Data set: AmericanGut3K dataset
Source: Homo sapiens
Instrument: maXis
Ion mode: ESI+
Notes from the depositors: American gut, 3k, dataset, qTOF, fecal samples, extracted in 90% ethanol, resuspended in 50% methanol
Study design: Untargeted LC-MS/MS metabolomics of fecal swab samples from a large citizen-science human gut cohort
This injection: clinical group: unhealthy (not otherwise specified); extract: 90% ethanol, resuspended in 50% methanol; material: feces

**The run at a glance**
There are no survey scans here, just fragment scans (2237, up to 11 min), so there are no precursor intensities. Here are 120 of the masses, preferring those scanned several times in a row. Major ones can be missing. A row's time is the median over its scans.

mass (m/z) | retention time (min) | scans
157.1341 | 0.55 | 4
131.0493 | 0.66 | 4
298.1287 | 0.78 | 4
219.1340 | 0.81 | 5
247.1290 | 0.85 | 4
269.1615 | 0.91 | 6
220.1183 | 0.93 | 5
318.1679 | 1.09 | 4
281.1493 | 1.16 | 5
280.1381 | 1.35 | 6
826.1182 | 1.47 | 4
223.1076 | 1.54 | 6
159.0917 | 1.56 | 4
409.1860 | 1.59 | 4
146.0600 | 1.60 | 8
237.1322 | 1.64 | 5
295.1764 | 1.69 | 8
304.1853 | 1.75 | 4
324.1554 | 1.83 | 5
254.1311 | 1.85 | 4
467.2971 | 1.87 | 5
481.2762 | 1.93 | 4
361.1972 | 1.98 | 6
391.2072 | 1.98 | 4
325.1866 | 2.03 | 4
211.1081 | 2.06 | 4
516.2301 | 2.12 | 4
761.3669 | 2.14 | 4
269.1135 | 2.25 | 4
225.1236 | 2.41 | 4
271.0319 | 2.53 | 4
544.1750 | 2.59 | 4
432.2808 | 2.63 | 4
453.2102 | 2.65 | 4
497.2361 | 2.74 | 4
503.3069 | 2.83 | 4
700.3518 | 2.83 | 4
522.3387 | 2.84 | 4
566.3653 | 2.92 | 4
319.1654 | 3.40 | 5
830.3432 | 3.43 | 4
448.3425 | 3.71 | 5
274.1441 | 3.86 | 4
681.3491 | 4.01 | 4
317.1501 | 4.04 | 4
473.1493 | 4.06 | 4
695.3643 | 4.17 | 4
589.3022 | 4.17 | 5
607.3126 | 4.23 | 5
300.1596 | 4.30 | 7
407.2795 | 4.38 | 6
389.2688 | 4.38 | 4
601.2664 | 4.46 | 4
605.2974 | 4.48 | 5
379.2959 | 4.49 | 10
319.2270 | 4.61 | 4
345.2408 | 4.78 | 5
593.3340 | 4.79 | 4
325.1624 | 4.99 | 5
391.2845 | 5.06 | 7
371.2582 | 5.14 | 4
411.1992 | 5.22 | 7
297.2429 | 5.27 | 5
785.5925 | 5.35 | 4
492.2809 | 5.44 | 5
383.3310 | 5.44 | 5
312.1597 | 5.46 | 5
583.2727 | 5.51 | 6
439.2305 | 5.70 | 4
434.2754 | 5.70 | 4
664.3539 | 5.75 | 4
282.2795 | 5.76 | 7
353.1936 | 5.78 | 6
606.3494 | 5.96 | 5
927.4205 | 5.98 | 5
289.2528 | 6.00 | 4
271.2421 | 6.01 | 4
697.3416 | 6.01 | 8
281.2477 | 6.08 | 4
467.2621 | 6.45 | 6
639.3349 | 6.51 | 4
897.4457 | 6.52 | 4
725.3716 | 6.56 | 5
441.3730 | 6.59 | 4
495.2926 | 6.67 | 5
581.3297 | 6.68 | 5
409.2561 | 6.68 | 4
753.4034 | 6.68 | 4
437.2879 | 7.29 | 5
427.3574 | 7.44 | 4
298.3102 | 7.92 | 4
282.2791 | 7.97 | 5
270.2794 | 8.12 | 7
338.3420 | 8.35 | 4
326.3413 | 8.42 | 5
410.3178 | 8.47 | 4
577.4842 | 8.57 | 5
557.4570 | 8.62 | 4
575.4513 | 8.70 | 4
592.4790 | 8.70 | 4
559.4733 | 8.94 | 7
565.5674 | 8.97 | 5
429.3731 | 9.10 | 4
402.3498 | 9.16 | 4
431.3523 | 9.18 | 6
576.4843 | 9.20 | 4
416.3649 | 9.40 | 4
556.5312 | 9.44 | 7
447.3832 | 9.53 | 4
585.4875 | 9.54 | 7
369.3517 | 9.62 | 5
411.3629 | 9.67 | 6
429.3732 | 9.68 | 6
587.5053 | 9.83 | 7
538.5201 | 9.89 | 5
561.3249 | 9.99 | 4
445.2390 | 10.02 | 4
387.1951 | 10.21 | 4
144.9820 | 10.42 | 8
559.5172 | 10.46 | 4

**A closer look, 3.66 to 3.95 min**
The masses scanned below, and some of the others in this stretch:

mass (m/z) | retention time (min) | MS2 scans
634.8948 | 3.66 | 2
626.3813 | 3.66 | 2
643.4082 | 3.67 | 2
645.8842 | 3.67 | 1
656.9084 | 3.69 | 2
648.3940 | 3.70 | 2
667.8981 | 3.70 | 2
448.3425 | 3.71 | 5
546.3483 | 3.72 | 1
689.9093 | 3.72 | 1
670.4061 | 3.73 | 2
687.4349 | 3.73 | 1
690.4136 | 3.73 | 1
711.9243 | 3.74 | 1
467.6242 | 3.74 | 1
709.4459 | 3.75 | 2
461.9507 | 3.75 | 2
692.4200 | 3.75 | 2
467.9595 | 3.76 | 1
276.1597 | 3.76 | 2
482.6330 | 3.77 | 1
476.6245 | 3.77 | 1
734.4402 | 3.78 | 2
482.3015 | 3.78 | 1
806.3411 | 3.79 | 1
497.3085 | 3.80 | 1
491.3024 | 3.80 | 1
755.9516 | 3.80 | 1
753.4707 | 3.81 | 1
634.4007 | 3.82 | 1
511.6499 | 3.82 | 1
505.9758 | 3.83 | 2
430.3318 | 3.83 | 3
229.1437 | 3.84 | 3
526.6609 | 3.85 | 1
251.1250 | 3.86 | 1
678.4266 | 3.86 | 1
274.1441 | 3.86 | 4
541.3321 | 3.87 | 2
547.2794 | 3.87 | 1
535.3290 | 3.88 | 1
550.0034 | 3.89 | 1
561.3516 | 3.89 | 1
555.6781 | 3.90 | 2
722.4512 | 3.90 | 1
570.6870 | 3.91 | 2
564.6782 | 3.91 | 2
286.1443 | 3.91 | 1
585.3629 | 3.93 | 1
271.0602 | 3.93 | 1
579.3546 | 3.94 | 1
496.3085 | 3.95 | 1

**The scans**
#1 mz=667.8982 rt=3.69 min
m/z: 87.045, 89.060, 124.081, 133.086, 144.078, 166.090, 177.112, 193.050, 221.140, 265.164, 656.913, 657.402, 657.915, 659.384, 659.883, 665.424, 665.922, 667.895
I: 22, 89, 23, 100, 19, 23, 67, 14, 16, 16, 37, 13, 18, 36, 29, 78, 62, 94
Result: By mass alone: 133.086 C6H13O3+, 89.060 C4H9O2+. Possible markers: 133.086 (polyethylene glycol unit), 89.060 (polyethylene glycol unit).

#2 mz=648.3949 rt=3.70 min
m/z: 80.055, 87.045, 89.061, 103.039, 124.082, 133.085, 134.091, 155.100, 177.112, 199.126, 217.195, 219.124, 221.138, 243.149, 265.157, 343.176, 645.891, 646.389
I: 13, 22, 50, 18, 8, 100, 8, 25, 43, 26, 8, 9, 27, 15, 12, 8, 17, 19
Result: Ion formula probably C32H58NO12+. This scan alone may not settle the call.
Peak formulas, by exact mass:
87.045: C4H7O2+
103.039: C4H7O3+
133.085: C6H13O3+
177.112: C8H17O4+
217.195: C16H25+
221.138: C10H21O5+
343.176: C17H27O7+

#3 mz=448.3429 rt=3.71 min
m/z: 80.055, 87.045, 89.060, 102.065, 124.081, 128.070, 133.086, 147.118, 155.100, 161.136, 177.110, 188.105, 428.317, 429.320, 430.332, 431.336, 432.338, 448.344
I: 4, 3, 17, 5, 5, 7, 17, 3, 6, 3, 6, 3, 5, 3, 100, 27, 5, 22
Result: Ion formula C27H46NO4+; adduct and structure open. This scan alone may not settle the call.
Peak formulas, by exact mass:
430.332: C27H44NO3+ loss of H2O
448.344: C27H46NO4+ (precursor)

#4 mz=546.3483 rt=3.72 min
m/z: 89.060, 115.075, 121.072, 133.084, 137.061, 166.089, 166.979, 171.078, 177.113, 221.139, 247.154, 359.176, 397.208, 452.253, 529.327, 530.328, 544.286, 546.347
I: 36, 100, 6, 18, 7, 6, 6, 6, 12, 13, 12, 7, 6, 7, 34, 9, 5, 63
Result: Ion formula C24H52NO12+; adduct and structure open.
Peak formulas, by exact mass:
89.060: C4H9O2+
115.075: C6H11O2+
221.139: C10H21O5+
247.154: C12H23O5+
546.347: C24H52NO12+ (precursor)

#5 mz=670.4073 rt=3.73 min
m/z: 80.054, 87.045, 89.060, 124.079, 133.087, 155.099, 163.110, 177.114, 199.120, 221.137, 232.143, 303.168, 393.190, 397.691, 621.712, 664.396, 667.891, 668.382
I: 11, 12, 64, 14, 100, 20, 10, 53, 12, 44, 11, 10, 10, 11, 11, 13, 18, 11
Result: By mass alone: 133.087 C6H13O3+, 89.060 C4H9O2+. Possible markers: 133.087 (polyethylene glycol unit), 89.060 (polyethylene glycol unit).

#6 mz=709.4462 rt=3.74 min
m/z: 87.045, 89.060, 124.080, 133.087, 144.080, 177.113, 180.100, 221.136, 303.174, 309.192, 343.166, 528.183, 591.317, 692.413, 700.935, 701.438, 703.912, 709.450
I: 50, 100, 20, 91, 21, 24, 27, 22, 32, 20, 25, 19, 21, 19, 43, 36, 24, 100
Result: Ion formula probably C34H65N2O13+. Another ion of the same compound would help confirm this.
Peak formulas, by exact mass:
87.045: C4H7O2+
89.060: C4H9O2+
133.087: C6H13O3+
177.113: C8H17O4+
303.174: C22H23O+
309.192: C14H29O7+
343.166: C19H23N2O4+
709.450: C34H65N2O13+ (precursor)

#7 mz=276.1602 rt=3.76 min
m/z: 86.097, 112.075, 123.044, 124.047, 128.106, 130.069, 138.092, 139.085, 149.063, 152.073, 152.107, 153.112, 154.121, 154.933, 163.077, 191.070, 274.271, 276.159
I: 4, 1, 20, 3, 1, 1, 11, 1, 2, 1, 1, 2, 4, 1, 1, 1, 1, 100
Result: Likely formula C16H21NO3 ([M+H]+, ion C16H22NO3+). This scan alone may not settle the call.
Peak formulas, by exact mass:
86.097: C5H12N+
112.075: C6H10NO+
123.044: C7H7O2+
128.106: C7H14NO+
138.092: C8H12NO+
152.107: C9H14NO+
191.070: C11H11O3+ loss of C5H11N
276.159: C16H22NO3+ (precursor)

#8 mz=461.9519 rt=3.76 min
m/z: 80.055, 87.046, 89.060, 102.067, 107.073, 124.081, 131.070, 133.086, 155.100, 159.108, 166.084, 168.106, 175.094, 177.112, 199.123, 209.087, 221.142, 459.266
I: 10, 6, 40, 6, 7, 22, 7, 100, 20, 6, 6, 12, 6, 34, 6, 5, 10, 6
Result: By mass alone: 133.086 C6H13O3+, 131.070 C6H11O3+, 89.060 C4H9O2+. Possible markers: 133.086 (polyethylene glycol unit), 89.060 (polyethylene glycol unit).

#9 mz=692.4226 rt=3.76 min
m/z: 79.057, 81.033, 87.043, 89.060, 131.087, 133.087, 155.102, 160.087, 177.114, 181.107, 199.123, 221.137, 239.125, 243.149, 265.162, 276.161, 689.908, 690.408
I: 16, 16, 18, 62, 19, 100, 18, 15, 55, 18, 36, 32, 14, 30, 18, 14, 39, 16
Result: Ion formula probably C34H62NO13+. This scan alone may not settle the call.

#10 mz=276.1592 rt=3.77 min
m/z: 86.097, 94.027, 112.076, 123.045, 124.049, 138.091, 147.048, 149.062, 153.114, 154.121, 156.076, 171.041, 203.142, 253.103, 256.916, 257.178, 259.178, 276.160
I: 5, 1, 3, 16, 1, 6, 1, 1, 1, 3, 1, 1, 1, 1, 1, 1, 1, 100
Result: Likely formula C16H21NO3 ([M+H]+, ion C16H22NO3+). This scan alone may not settle the call.
Peak formulas, by exact mass:
86.097: C5H12N+
112.076: C6H10NO+
123.045: C7H7O2+
138.091: C8H12NO+
276.160: C16H22NO3+ (precursor)

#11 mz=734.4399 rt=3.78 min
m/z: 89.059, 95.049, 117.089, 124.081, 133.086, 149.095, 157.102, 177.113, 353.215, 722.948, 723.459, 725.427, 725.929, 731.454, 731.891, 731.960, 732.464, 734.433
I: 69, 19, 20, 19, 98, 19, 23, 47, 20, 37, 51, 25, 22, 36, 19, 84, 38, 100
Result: By mass alone: 133.086 C6H13O3+, 89.059 C4H9O2+. Possible markers: 133.086 (polyethylene glycol unit), 89.059 (polyethylene glycol unit).

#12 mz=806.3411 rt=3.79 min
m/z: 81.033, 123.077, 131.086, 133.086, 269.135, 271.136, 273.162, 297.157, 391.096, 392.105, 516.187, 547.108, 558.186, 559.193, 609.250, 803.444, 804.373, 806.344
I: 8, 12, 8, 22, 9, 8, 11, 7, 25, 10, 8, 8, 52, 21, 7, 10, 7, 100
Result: By mass alone: 133.086 C6H13O3+, 131.086 C10H11+. Possible markers: 133.086 (polyethylene glycol unit).

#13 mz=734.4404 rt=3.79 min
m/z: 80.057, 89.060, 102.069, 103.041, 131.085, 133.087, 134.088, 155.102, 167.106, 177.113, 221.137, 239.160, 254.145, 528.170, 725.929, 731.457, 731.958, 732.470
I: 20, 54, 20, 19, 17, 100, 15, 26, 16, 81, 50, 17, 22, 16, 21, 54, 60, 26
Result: By mass alone: 133.087 C6H13O3+, 89.060 C4H9O2+. Possible markers: 133.087 (polyethylene glycol unit), 89.060 (polyethylene glycol unit).

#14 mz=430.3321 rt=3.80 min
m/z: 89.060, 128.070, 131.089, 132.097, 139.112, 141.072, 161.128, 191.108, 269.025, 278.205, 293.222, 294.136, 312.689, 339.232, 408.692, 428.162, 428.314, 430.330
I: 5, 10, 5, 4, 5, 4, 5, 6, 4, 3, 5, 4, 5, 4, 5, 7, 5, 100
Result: Ion formula C27H44NO3+; adduct and structure open.

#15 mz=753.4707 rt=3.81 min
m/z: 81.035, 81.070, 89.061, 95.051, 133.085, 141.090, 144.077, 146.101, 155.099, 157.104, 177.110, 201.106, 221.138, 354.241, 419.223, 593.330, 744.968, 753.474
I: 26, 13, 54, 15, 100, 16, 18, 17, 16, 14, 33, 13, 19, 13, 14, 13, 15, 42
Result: By mass alone: 81.070 C6H9+.

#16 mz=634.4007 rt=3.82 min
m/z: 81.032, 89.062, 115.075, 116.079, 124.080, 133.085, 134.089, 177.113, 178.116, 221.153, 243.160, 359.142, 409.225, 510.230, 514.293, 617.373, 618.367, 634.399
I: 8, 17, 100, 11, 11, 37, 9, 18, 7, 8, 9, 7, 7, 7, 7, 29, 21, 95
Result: Ion formula C28H60NO14+; adduct and structure open.
Peak formulas, by exact mass:
115.075: C6H11O2+
133.085: C6H13O3+
177.113: C8H17O4+
243.160: C13H23O4+
617.373: C28H57O14+ loss of NH3
634.399: C28H60NO14+ (precursor)

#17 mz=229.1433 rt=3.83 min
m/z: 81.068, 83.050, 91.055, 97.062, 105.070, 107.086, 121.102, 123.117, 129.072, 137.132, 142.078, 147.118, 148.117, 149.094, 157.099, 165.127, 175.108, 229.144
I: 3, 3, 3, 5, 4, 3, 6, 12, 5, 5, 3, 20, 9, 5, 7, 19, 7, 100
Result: Ion formula C12H21O4+; adduct and structure open. This scan alone may not settle the call.

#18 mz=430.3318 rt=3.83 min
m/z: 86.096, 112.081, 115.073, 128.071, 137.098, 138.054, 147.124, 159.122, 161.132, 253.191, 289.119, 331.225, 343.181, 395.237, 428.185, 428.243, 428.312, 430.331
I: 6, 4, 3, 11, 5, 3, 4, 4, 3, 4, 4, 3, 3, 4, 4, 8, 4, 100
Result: Ion formula C27H44NO3+; adduct and structure open.

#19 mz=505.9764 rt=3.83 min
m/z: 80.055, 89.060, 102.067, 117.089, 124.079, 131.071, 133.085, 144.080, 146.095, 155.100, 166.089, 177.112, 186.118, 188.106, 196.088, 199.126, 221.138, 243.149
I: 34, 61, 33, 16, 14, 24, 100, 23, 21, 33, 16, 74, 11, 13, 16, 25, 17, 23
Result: By mass alone: 131.071 C6H11O3+, 89.060 C4H9O2+. Possible markers: 89.060 (polyethylene glycol unit).

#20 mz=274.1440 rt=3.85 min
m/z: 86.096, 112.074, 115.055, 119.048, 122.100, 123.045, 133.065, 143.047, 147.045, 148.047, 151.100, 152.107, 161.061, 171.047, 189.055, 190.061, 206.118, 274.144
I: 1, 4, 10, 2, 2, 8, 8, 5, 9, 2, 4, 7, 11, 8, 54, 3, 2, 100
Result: Ion formula C16H20NO3+; adduct and structure open.
Peak formulas, by exact mass:
115.055: C9H7+
123.045: C7H7O2+
133.065: C9H9O+
147.045: C9H7O2+
152.107: C9H14NO+
161.061: C10H9O2+
189.055: C11H9O3+ loss of C5H11N
274.144: C16H20NO3+ (precursor)

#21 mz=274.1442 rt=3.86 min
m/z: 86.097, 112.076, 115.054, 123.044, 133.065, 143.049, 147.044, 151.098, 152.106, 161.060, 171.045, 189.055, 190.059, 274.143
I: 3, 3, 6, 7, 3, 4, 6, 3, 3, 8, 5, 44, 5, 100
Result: Ion formula C16H20NO3+; adduct and structure open.
Peak formulas, by exact mass:
86.097: C5H12N+
112.076: C6H10NO+
115.054: C9H7+
123.044: C7H7O2+
133.065: C9H9O+
143.049: C10H7O+
147.044: C9H7O2+
161.060: C10H9O2+
171.045: C11H7O2+
189.055: C11H9O3+ loss of C5H11N
274.143: C16H20NO3+ (precursor)

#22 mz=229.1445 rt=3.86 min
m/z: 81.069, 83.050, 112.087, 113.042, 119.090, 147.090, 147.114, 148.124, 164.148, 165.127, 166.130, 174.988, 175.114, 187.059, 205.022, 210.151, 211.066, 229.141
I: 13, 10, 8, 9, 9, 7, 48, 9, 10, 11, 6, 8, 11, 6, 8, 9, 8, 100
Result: Neutral losses: 3 H2O to 175.114. By mass alone: 83.050 C5H7O+.

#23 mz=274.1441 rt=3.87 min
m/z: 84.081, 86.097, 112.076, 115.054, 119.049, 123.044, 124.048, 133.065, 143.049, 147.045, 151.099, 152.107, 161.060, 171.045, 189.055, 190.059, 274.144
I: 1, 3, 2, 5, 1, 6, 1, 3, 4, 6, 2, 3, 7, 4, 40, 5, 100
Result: Ion formula C16H20NO3+; adduct and structure open.
Peak formulas, by exact mass:
86.097: C5H12N+
112.076: C6H10NO+
115.054: C9H7+
123.044: C7H7O2+
133.065: C9H9O+
143.049: C10H7O+
147.045: C9H7O2+
152.107: C9H14NO+
161.060: C10H9O2+
171.045: C11H7O2+
189.055: C11H9O3+ loss of C5H11N
274.144: C16H20NO3+ (precursor)

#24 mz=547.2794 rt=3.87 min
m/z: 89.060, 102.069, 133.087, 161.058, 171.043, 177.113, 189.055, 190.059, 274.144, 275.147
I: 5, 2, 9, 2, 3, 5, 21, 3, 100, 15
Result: Ion formula C32H39N2O6+; adduct and structure open.
Peak formulas, by exact mass:
189.055: C11H9O3+
274.144: C16H20NO3+

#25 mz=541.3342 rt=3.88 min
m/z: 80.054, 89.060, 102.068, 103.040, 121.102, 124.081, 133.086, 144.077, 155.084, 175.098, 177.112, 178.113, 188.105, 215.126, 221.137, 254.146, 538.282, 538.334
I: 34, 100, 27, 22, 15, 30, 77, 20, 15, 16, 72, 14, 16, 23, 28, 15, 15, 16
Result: Ion formula probably C27H50NaO9+. This spectrum alone may not be enough to confirm it.
Peak formulas, by exact mass:
89.060: C4H9O2+
103.040: C4H7O3+
121.102: C9H13+
133.086: C6H13O3+
177.112: C8H17O4+
Ranked candidates for C27H50O9 [M+Na]+:
CCCCCCCCC(CC(=O)O)OC(=O)CC(CCCCCCC)OC1OC(C)C(O)C(O)C1O (in silico): 0.09
CCCCCCCC(CC(=O)OC)OC(=O)CC(CCCCCCC)OC1OC(C)C(O)C(O)C1O (in silico): 0.03
something else: 0.88

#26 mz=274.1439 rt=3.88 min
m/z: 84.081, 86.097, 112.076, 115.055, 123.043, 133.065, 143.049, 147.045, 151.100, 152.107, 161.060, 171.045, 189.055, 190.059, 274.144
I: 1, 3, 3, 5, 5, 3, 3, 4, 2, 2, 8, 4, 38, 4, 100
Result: Ion formula C16H20NO3+; adduct and structure open.
Peak formulas, by exact mass:
86.097: C5H12N+
112.076: C6H10NO+
115.055: C9H7+
133.065: C9H9O+
143.049: C10H7O+
147.045: C9H7O2+
152.107: C9H14NO+
161.060: C10H9O2+
171.045: C11H7O2+
189.055: C11H9O3+ loss of C5H11N
274.144: C16H20NO3+ (precursor)

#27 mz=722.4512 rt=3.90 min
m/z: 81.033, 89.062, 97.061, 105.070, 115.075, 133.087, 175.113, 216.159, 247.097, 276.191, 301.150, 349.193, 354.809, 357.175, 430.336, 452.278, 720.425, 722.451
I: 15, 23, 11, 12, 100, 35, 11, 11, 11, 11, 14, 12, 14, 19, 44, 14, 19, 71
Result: By mass alone: 105.070 C8H9+, 81.033 C5H5O+.

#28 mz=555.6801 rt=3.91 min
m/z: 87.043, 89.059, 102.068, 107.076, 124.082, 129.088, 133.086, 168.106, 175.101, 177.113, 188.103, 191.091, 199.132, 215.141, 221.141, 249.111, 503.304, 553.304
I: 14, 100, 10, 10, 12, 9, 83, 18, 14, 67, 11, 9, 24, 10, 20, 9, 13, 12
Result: By mass alone: 133.086 C6H13O3+, 89.059 C4H9O2+. Possible markers: 133.086 (polyethylene glycol unit), 89.059 (polyethylene glycol unit).

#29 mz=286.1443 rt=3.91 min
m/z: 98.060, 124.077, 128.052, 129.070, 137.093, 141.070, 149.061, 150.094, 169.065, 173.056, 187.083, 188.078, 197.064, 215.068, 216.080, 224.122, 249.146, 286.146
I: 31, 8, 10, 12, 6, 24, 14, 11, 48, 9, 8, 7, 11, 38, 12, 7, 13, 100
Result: By mass alone: 141.070 C11H9+, 129.070 C10H9+.

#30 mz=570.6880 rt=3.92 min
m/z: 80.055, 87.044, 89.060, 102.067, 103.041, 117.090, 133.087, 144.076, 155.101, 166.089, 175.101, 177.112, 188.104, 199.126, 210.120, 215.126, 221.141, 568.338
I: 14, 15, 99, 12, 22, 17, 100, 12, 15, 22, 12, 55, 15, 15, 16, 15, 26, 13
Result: By mass alone: 133.087 C6H13O3+, 89.060 C4H9O2+, 87.044 C4H7O2+. Possible markers: 133.087 (polyethylene glycol unit), 89.060 (polyethylene glycol unit).

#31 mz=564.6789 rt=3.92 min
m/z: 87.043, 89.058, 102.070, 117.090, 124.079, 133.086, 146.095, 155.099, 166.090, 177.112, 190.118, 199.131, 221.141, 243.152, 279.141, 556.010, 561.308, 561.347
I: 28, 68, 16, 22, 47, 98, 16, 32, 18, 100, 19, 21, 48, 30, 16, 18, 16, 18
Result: By mass alone: 133.086 C6H13O3+. Possible markers: 133.086 (polyethylene glycol unit).

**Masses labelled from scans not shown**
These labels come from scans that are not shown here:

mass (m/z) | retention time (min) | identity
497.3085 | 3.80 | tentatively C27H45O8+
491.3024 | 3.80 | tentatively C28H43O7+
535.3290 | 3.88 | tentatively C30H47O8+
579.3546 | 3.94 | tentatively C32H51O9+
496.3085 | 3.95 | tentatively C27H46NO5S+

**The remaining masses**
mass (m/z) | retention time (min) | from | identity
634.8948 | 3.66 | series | likely an ethoxylated polymer, in a series 44.026 Da apart in neutral mass
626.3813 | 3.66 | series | likely an ethoxylated polymer, in a series 44.026 Da apart in neutral mass
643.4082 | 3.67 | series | likely an ethoxylated polymer, in a series 44.026 Da apart in neutral mass
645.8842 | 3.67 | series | likely an ethoxylated polymer, in a series 44.026 Da apart in neutral mass
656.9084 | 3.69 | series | likely an ethoxylated polymer, in a series 44.026 Da apart in neutral mass
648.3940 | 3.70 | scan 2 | tentatively C32H58NO12+, in a PEG-type series, so probably a contaminant
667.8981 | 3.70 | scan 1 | unassigned
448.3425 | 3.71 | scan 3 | probably C27H46NO4+
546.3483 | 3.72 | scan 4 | C24H52NO12+
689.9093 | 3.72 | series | likely an ethoxylated polymer, in a series 44.026 Da apart in neutral mass
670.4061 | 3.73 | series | likely an ethoxylated polymer, in a series 44.026 Da apart in neutral mass
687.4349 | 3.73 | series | likely an ethoxylated polymer, in a series 44.026 Da apart in neutral mass
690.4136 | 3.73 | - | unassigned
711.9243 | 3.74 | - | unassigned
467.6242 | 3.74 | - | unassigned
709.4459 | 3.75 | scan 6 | tentatively C34H65N2O13+
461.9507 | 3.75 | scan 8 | unassigned
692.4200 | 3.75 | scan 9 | tentatively C34H62NO13+, in a PEG-type series, so probably a contaminant
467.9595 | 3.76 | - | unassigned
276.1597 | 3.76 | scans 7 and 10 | probably C16H21NO3 [M+H]+
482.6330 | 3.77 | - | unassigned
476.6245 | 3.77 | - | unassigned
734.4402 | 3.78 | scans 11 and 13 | unassigned
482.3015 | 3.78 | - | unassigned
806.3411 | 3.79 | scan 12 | unassigned
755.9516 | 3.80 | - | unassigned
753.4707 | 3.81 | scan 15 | unassigned
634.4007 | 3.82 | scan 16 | C28H60NO14+
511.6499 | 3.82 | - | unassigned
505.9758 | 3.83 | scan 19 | unassigned
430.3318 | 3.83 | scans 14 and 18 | probably C27H44NO3+
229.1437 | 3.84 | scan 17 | probably C12H21O4+
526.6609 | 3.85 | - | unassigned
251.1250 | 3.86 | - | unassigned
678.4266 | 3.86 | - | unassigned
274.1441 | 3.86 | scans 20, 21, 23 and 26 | C16H20NO3+
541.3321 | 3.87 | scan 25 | tentatively C27H50NaO9+
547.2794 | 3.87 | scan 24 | C32H39N2O6+
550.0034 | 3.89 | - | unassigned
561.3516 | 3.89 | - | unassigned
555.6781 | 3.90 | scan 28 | unassigned
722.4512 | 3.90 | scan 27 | unassigned
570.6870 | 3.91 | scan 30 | unassigned
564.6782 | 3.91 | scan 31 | unassigned
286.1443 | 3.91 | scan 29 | unassigned
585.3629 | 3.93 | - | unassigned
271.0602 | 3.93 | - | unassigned